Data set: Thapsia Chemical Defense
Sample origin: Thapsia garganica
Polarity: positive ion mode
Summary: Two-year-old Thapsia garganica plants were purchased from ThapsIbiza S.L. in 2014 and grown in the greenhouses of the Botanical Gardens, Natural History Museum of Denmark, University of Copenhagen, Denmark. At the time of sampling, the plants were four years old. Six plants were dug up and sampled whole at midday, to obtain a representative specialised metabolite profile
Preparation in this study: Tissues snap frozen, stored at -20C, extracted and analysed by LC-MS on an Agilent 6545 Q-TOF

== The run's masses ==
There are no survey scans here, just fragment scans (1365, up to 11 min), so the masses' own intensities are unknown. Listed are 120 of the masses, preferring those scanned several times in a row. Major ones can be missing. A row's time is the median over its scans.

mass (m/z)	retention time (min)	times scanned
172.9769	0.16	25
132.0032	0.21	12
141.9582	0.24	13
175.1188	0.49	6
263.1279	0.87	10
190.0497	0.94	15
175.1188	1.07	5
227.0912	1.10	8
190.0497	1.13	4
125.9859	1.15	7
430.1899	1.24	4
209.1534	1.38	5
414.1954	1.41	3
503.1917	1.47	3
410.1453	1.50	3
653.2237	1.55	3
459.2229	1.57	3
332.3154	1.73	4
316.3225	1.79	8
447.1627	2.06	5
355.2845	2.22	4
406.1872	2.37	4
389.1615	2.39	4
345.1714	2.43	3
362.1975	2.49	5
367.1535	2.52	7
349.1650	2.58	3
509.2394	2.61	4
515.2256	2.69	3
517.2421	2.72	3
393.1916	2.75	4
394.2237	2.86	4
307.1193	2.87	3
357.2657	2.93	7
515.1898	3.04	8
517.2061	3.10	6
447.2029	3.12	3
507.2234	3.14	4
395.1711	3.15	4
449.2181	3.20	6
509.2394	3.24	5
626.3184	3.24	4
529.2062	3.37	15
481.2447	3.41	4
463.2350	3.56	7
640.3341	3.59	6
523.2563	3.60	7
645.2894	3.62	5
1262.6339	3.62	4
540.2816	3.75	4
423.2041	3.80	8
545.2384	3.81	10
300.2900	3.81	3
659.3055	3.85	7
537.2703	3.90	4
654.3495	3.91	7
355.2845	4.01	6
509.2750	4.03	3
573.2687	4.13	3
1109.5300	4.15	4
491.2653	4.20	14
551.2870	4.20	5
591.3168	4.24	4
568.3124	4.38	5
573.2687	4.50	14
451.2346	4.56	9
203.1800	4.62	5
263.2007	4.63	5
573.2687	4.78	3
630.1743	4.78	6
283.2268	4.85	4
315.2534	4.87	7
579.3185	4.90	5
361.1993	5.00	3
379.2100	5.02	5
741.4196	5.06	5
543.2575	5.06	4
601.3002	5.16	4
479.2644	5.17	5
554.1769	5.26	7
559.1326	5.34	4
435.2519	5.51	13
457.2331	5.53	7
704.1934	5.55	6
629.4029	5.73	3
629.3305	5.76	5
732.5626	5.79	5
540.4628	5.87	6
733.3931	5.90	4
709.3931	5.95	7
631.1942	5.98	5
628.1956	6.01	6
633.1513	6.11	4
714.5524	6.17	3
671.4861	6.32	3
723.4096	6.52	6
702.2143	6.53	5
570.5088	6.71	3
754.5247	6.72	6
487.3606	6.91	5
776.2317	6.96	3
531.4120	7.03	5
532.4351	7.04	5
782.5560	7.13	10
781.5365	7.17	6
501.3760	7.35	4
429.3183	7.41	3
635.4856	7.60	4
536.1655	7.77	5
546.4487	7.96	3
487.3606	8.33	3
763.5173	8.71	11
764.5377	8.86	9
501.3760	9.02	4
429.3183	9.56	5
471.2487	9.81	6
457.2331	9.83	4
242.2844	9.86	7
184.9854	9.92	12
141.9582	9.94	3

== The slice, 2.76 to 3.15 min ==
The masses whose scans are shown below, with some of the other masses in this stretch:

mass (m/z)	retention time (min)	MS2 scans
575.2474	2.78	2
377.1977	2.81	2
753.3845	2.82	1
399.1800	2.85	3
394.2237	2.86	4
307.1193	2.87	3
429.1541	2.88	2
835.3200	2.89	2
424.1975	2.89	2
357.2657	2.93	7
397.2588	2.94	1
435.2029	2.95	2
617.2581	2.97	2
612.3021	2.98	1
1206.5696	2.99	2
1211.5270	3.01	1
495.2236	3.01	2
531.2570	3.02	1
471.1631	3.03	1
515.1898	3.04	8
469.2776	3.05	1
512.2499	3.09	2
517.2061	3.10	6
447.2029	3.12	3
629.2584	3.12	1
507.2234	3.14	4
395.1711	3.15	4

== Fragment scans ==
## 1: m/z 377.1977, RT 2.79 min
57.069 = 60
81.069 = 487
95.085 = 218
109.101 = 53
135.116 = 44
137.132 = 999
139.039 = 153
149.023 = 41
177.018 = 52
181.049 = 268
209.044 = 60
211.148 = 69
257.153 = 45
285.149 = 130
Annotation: C21H29O6+; most likely C21H28O6 as [M+H]+. No structure assigned. Estimated probability 0.74.
Assigned peaks: 57.069 C4H9+; 81.069 C6H9+; 95.085 C7H11+; 109.101 C8H13+; 135.116 C10H15+; 137.132 C10H17+; 139.039 C7H7O3+; 149.023 C8H5O3+; 177.018 C9H5O4+; 181.049 C9H9O4+; 209.044 C10H9O5+; 211.148 C16H19+; 257.153 C17H21O2+; 285.149 C18H21O3+ loss of C3H8O3

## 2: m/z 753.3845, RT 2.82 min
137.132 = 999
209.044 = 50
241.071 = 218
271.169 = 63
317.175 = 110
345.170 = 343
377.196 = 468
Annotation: Formula candidates: C42H57O12+ 0.70. If right, neutral C42H56O12, [M+H]+. Under C42H57O12+: assigned ions: 377.196 C21H29O6+, 345.170 C20H25O5+, 317.175 C19H25O4+, 271.169 C18H23O2+, 241.071 C11H13O6+, 209.044 C10H9O5+, 137.132 C10H17+.

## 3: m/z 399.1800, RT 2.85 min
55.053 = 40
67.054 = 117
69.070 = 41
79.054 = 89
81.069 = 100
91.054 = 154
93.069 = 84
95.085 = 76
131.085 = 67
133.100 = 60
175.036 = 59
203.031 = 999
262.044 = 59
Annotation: Appears at about the same time as scan 1, and the two masses fit one molecule, C21H28O6, as [M+H]+ there and [M+Na]+ here. Without that clue: Tentative composition C23H27O6+. Some main peaks are unassigned, so the spectrum may be mixed.

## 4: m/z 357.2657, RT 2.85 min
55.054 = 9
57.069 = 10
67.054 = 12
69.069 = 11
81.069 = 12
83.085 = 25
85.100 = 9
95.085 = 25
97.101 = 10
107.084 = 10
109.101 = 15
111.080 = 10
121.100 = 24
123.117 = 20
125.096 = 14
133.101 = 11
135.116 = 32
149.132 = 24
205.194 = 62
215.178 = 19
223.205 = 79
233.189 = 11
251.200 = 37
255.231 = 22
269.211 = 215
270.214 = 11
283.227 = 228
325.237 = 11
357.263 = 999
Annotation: C20H37O5+; most likely C20H36O5 as [M+H]+. No structure assigned. A better scan would help confirm this. Estimated probability 0.86.
Assigned peaks: 55.054 C4H7+; 57.069 C4H9+; 67.054 C5H7+; 69.069 C5H9+; 81.069 C6H9+; 83.085 C6H11+; 85.100 C6H13+; 95.085 C7H11+; 97.101 C7H13+; 107.084 C8H11+; 109.101 C8H13+; 111.080 C7H11O+; 121.100 C9H13+; 123.117 C9H15+; 125.096 C8H13O+; 133.101 C10H13+; 135.116 C10H15+; 149.132 C11H17+; 205.194 C15H25+; 223.205 C15H27O+; 251.200 C16H27O2+; 255.231 C16H31O2+; 269.211 C16H29O3+ loss of C4H8O2; 283.227 C17H31O3+ loss of C3H6O2; 325.237 C19H33O4+ loss of CH4O; 357.263 precursor

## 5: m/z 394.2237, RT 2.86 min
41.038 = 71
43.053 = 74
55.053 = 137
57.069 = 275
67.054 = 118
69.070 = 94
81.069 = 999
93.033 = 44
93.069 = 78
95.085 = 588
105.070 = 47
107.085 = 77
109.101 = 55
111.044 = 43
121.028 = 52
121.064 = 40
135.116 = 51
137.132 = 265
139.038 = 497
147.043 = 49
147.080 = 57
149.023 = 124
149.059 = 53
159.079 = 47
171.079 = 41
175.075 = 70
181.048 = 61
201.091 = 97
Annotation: Appears at about the same time as scan 1, and the two masses fit one molecule, C21H28O6, as [M+H]+ there and [M+NH4]+ here. So this ion is probably C21H32NO6+.
Assigned peaks: 41.038 C3H5+; 43.053 C3H7+; 55.053 C4H7+; 57.069 C4H9+; 67.054 C5H7+; 69.070 C5H9+; 81.069 C6H9+; 93.033 C6H5O+; 93.069 C7H9+; 95.085 C7H11+; 105.070 C8H9+; 107.085 C8H11+; 109.101 C8H13+; 111.044 C6H7O2+; 121.028 C7H5O2+; 121.064 C8H9O+; 135.116 C10H15+; 137.132 C10H17+; 139.038 C7H7O3+; 147.043 C9H7O2+; 147.080 C10H11O+; 149.023 C8H5O3+; 149.059 C9H9O2+; 159.079 C11H11O+; 175.075 C11H11O2+; 181.048 C9H9O4+; 201.091 C13H13O2+

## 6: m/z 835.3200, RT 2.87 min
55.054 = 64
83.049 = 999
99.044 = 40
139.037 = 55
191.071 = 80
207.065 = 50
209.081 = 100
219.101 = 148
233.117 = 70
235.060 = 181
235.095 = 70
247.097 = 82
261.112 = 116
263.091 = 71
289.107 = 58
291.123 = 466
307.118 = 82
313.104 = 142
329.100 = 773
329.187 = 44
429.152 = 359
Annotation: By mass alone: 83.049 C5H7O+, 55.054 C4H7+.

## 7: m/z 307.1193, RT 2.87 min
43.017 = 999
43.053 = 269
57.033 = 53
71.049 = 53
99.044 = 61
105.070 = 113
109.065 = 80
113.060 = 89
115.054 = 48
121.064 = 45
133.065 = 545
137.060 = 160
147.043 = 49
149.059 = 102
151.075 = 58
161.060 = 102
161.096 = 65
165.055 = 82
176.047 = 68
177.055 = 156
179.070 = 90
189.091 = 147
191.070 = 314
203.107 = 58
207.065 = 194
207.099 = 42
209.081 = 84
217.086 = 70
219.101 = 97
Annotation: Tentative composition C16H19O6+. A better scan would help confirm this. Estimated probability 0.75.
Assigned peaks: 43.017 C2H3O+; 43.053 C3H7+; 57.033 C3H5O+; 71.049 C4H7O+; 99.044 C5H7O2+; 105.070 C8H9+; 109.065 C7H9O+; 113.060 C6H9O2+; 115.054 C9H7+; 121.064 C8H9O+; 133.065 C9H9O+; 137.060 C8H9O2+; 147.043 C9H7O2+; 149.059 C9H9O2+; 151.075 C9H11O2+; 161.060 C10H9O2+; 161.096 C11H13O+; 165.055 C9H9O3+; 177.055 C10H9O3+; 179.070 C10H11O3+; 189.091 C12H13O2+; 191.070 C11H11O3+; 203.107 C13H15O2+; 207.065 C11H11O4+; 209.081 C11H13O4+ loss of C5H6O2; 217.086 C13H13O3+ loss of C3H6O3; 219.101 C13H15O3+ loss of C3H4O3

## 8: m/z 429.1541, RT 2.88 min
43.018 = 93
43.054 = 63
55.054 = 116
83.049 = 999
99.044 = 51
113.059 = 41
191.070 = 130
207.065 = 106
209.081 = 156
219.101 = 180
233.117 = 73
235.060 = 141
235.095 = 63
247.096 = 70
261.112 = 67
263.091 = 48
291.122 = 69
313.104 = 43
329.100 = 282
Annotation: C21H26NaO8+; most likely C21H26O8 as [M+Na]+. No structure assigned. Estimated probability 0.81.
Assigned peaks: 43.018 C2H3O+; 43.054 C3H7+; 55.054 C4H7+; 83.049 C5H7O+; 99.044 C5H7O2+; 113.059 C6H9O2+; 191.070 C11H11O3+; 207.065 C11H11O4+; 209.081 C11H13O4+; 219.101 C13H15O3+; 233.117 C14H17O3+; 235.060 C12H11O5+; 235.095 C13H15O4+; 247.096 C14H15O4+; 261.112 C15H17O4+; 263.091 C14H15O5+; 291.122 C16H19O5+; 313.104 C16H18NaO5+; 329.100 C16H18NaO6+

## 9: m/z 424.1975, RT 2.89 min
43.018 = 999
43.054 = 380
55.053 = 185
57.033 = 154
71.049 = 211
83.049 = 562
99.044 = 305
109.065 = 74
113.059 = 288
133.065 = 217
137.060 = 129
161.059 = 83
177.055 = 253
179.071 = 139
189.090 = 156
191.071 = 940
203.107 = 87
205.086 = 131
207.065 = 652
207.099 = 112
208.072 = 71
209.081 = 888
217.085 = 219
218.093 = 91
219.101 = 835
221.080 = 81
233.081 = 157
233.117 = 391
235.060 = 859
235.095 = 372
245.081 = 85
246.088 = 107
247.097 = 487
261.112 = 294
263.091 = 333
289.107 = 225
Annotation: Appears at about the same time as scan 8, and the two masses fit one molecule, C21H26O8, as [M+Na]+ there and [M+NH4]+ here. That would make the ion C21H30NO8+.
Assigned peaks: 43.018 C2H3O+; 43.054 C3H7+; 55.053 C4H7+; 57.033 C3H5O+; 71.049 C4H7O+; 83.049 C5H7O+; 99.044 C5H7O2+; 109.065 C7H9O+; 113.059 C6H9O2+; 133.065 C9H9O+; 137.060 C8H9O2+; 161.059 C10H9O2+; 189.090 C12H13O2+; 191.071 C11H11O3+; 203.107 C13H15O2+; 205.086 C12H13O3+; 207.065 C11H11O4+; 209.081 C11H13O4+; 217.085 C13H13O3+; 219.101 C13H15O3+; 221.080 C12H13O4+; 233.081 C13H13O4+; 233.117 C14H17O3+; 235.060 C12H11O5+; 235.095 C13H15O4+; 245.081 C14H13O4+; 246.088 C14H14O4+•; 247.097 C14H15O4+; 261.112 C15H17O4+; 263.091 C14H15O5+; 289.107 C16H17O5+

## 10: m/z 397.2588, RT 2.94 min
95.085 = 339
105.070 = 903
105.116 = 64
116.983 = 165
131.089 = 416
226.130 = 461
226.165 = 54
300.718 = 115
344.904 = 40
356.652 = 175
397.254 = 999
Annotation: By mass alone: 105.070 C8H9+, 95.085 C7H11+.

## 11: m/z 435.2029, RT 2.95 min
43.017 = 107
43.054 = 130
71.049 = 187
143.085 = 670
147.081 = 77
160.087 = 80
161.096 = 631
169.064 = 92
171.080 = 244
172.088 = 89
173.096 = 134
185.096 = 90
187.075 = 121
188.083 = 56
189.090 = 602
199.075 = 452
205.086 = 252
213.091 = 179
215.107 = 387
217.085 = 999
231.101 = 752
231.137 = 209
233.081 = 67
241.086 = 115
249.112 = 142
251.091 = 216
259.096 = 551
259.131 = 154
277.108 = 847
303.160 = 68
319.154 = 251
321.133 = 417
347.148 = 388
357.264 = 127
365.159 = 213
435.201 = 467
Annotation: Probably not a sample metabolite as such: calcium adduct ion, CaC17H35N2O8+. Estimated probability 0.58.

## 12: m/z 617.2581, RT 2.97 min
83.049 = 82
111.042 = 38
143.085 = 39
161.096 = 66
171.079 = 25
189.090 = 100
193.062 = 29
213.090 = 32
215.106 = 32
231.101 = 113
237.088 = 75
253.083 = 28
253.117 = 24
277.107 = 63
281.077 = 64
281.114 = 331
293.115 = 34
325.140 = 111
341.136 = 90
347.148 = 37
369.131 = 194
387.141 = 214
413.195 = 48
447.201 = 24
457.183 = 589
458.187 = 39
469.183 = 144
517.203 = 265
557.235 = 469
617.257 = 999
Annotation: Likely CC=C(C)C(=O)OC1C(C)=C2C(C1OC(=O)CCC)C(C)(OC(C)=O)CC(OC(=O)CCC)C1(O)C2OC(=O)C1(C)O (C30H42O12, [M+Na]+). Estimated probability 0.71.
Chance of each structure for C30H42O12 [M+Na]+: 71% CC=C(C)C(=O)OC1C(C)=C2C(C1OC(=O)CCC)C(C)(OC(C)=O)CC(OC(=O)CCC)C1(O)C2OC(=O)C1(C)O; 29% other
Assigned peaks: 83.049 C5H7O+; 111.042 C4H8NaO2+; 143.085 C11H11+; 161.096 C11H13O+; 171.079 C12H11O+; 189.090 C12H13O2+; 193.062 C12H10NaO+; 213.090 C14H13O2+; 215.106 C14H15O2+; 231.101 C14H15O3+; 237.088 C14H14NaO2+; 253.083 C14H14NaO3+; 277.107 C15H17O5+; 281.077 C15H14NaO4+; 281.114 C16H18NaO3+; 293.115 C17H18NaO3+; 325.140 C18H22NaO4+; 341.136 C18H22NaO5+; 347.148 C19H23O6+; 387.141 C19H24NaO7+; 413.195 C24H29O6+; 447.201 C24H31O8+; 469.183 C24H30NaO8+; 557.235 C28H38NaO10+ loss of C2H4O2; 617.257 precursor

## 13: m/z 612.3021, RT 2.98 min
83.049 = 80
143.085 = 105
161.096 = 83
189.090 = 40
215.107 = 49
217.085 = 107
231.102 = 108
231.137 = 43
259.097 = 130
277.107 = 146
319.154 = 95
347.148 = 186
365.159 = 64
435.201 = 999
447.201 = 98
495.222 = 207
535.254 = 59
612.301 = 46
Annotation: Comes out with scan 12, and together they fit one molecule, C30H42O12, as [M+Na]+ there and [M+NH4]+ here. Likely CC=C(C)C(=O)OC1C(C)=C2C(C1OC(=O)CCC)C(C)(OC(C)=O)CC(OC(=O)CCC)C1(O)C2OC(=O)C1(C)O (C30H42O12, [M+NH4]+). Estimated probability 0.72.
Chance of each structure for C30H42O12 [M+NH4]+: 72% CC=C(C)C(=O)OC1C(C)=C2C(C1OC(=O)CCC)C(C)(OC(C)=O)CC(OC(=O)CCC)C1(O)C2OC(=O)C1(C)O; 28% other
Assigned peaks: 83.049 C5H7O+; 143.085 C11H11+; 161.096 C11H13O+; 189.090 C12H13O2+; 215.107 C14H15O2+; 217.085 C13H13O3+; 231.102 C14H15O3+; 231.137 C15H19O2+; 259.097 C15H15O4+; 277.107 C15H17O5+; 319.154 C18H23O5+; 347.148 C19H23O6+; 365.159 C19H25O7+; 435.201 C23H31O8+; 447.201 C24H31O8+; 495.222 C25H35O10+; 535.254 C28H39O10+ loss of C2H7NO2; 612.301 precursor

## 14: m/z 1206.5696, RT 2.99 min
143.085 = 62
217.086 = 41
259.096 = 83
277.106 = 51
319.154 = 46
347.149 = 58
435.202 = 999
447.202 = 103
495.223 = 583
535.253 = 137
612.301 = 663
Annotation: Appears at about the same time as scan 12, and the two masses fit one molecule, C30H42O12, as [M+Na]+ there and [2M+NH4]+ here. Tentatively CC=C(C)C(=O)OC1C(C)=C2C(C1OC(=O)CCC)C(C)(OC(C)=O)CC(OC(=O)CCC)C1(O)C2OC(=O)C1(C)O (C30H42O12, [2M+NH4]+). Another ion of the same compound would help confirm this. Estimated probability 0.68.
Assigned peaks: 143.085 C11H11+; 217.086 C13H13O3+; 259.096 C15H15O4+; 277.106 C15H17O5+; 319.154 C18H23O5+; 347.149 C19H23O6+; 435.202 C23H31O8+; 447.202 C24H31O8+; 495.223 C25H35O10+

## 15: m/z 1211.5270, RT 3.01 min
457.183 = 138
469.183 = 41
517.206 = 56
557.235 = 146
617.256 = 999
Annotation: Appears at about the same time as scan 12, and together they fit one molecule, C30H42O12, as [M+Na]+ there and [2M+Na]+ here. That would make the ion C60H84NaO24+.

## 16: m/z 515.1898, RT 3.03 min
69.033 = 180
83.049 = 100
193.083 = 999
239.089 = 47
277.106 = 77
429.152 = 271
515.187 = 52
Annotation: C25H32NaO10+; most likely C25H32O10 as [M+Na]+. No structure assigned. Estimated probability 0.96.
Assigned peaks: 69.033 C4H5O+; 83.049 C5H7O+; 193.083 C9H14NaO3+; 239.089 C10H16NaO5+; 277.106 C15H17O5+; 515.187 precursor

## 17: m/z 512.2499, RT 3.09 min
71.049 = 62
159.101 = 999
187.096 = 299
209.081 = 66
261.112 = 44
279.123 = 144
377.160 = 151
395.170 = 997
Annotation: C25H38NO10+; most likely C25H34O10 as [M+NH4]+. No structure assigned. Estimated probability 0.96. Likely class: Benzodioxoles.
Chance of each structure for C25H34O10 [M+NH4]+: 14% CC=C(C)C(=O)OC(c1cc(OC)c2c(c1)OCO2)C(C)OC(=O)C(C)(O)C(C)OC(=O)CCC; 86% other
Assigned peaks: 71.049 C4H7O+; 159.101 C8H15O3+; 187.096 C9H15O4+; 209.081 C11H13O4+; 261.112 C15H17O4+; 279.123 C15H19O5+; 377.160 C20H25O7+; 395.170 C20H27O8+

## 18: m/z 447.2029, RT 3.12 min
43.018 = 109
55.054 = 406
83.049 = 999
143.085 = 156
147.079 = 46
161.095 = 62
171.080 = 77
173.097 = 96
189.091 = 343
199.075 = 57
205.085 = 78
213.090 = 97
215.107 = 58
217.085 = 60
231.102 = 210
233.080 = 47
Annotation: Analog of Tifruticin, desoxy-3-dehydro-15-hydroxy (C=C1C(=O)OC2C=C(CO)C(=O)C=CC(C)(O)CC(OC(=O)C(C)=CC)C12); mass difference +70.0419, +C4H6O. That gives C24H30O8 ([M+H]+). The link is tentative.
Assigned peaks: 55.054 C4H7+; 83.049 C5H7O+; 143.085 C11H11+; 161.095 C11H13O+; 171.080 C12H11O+; 189.091 C12H13O2+; 199.075 C13H11O2+; 205.085 C12H13O3+; 213.090 C14H13O2+; 217.085 C13H13O3+; 231.102 C14H15O3+

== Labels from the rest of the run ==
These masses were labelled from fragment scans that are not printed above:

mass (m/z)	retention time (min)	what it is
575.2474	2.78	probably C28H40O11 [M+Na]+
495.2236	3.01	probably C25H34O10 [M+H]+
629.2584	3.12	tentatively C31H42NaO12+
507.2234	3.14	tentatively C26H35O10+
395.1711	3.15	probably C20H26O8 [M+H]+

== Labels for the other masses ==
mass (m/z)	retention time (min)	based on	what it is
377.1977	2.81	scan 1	probably C21H28O6 [M+H]+
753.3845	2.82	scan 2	not assigned
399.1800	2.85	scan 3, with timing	tentatively C23H27O6+ (the spectrum may be mixed), though it may just be [M+Na]+ of the molecule that gives 377.1977 (C21H28O6)
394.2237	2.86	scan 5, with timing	probably [M+NH4]+ of the molecule that gives 377.1977 (C21H28O6)
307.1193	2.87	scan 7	tentatively C16H19O6+
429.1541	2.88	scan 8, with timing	probably [M+Na]+ of the molecule that gives 424.1975 (C21H26O8)
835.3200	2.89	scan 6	not assigned
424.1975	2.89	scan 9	probably C21H26O8 [M+NH4]+
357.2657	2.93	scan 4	probably C20H36O5 [M+H]+
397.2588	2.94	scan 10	not assigned
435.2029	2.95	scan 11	probably a calcium adduct ion
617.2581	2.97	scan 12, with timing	probably [M+Na]+ of the molecule that gives 612.3021 (C30H42O12)
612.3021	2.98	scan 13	likely CC=C(C)C(=O)OC1C(C)=C2C(C1OC(=O)CCC)C(C)(OC(C)=O)CC(OC(=O)CCC)C1(O)C2OC(=O)C1(C)O, C30H42O12 [M+NH4]+
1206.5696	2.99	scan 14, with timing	probably [2M+NH4]+ of the molecule that gives 612.3021 (C30H42O12)
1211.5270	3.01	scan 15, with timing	probably [2M+Na]+ of the molecule that gives 612.3021 (C30H42O12)
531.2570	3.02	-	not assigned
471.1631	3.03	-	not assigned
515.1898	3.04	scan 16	probably C25H32O10 [M+Na]+
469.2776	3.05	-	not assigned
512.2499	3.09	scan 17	probably C25H34O10 [M+NH4]+
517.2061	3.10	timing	probably [M+Na]+ of the molecule that gives 512.2499 (C25H34O10)
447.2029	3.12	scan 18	probably C24H30O8 [M+H]+

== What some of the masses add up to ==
- At 2.81 min, 2 masses probably come from one molecule, C21H28O6: 377.1977 [M+H]+ and 394.2237 [M+NH4]+.
- At 2.89 min, 2 masses probably come from one molecule, C21H26O8: 424.1975 [M+NH4]+ and 429.1541 [M+Na]+.
- At 2.98 min, 4 masses probably come from one molecule, likely CC=C(C)C(=O)OC1C(C)=C2C(C1OC(=O)CCC)C(C)(OC(C)=O)CC(OC(=O)CCC)C1(O)C2OC(=O)C1(C)O (C30H42O12): 612.3021 [M+NH4]+, 617.2581 [M+Na]+, 1211.5270 [2M+Na]+ and 1206.5696 [2M+NH4]+.
- At 3.09 min, 2 masses probably come from one molecule, C25H34O10: 512.2499 [M+NH4]+ and 517.2061 [M+Na]+.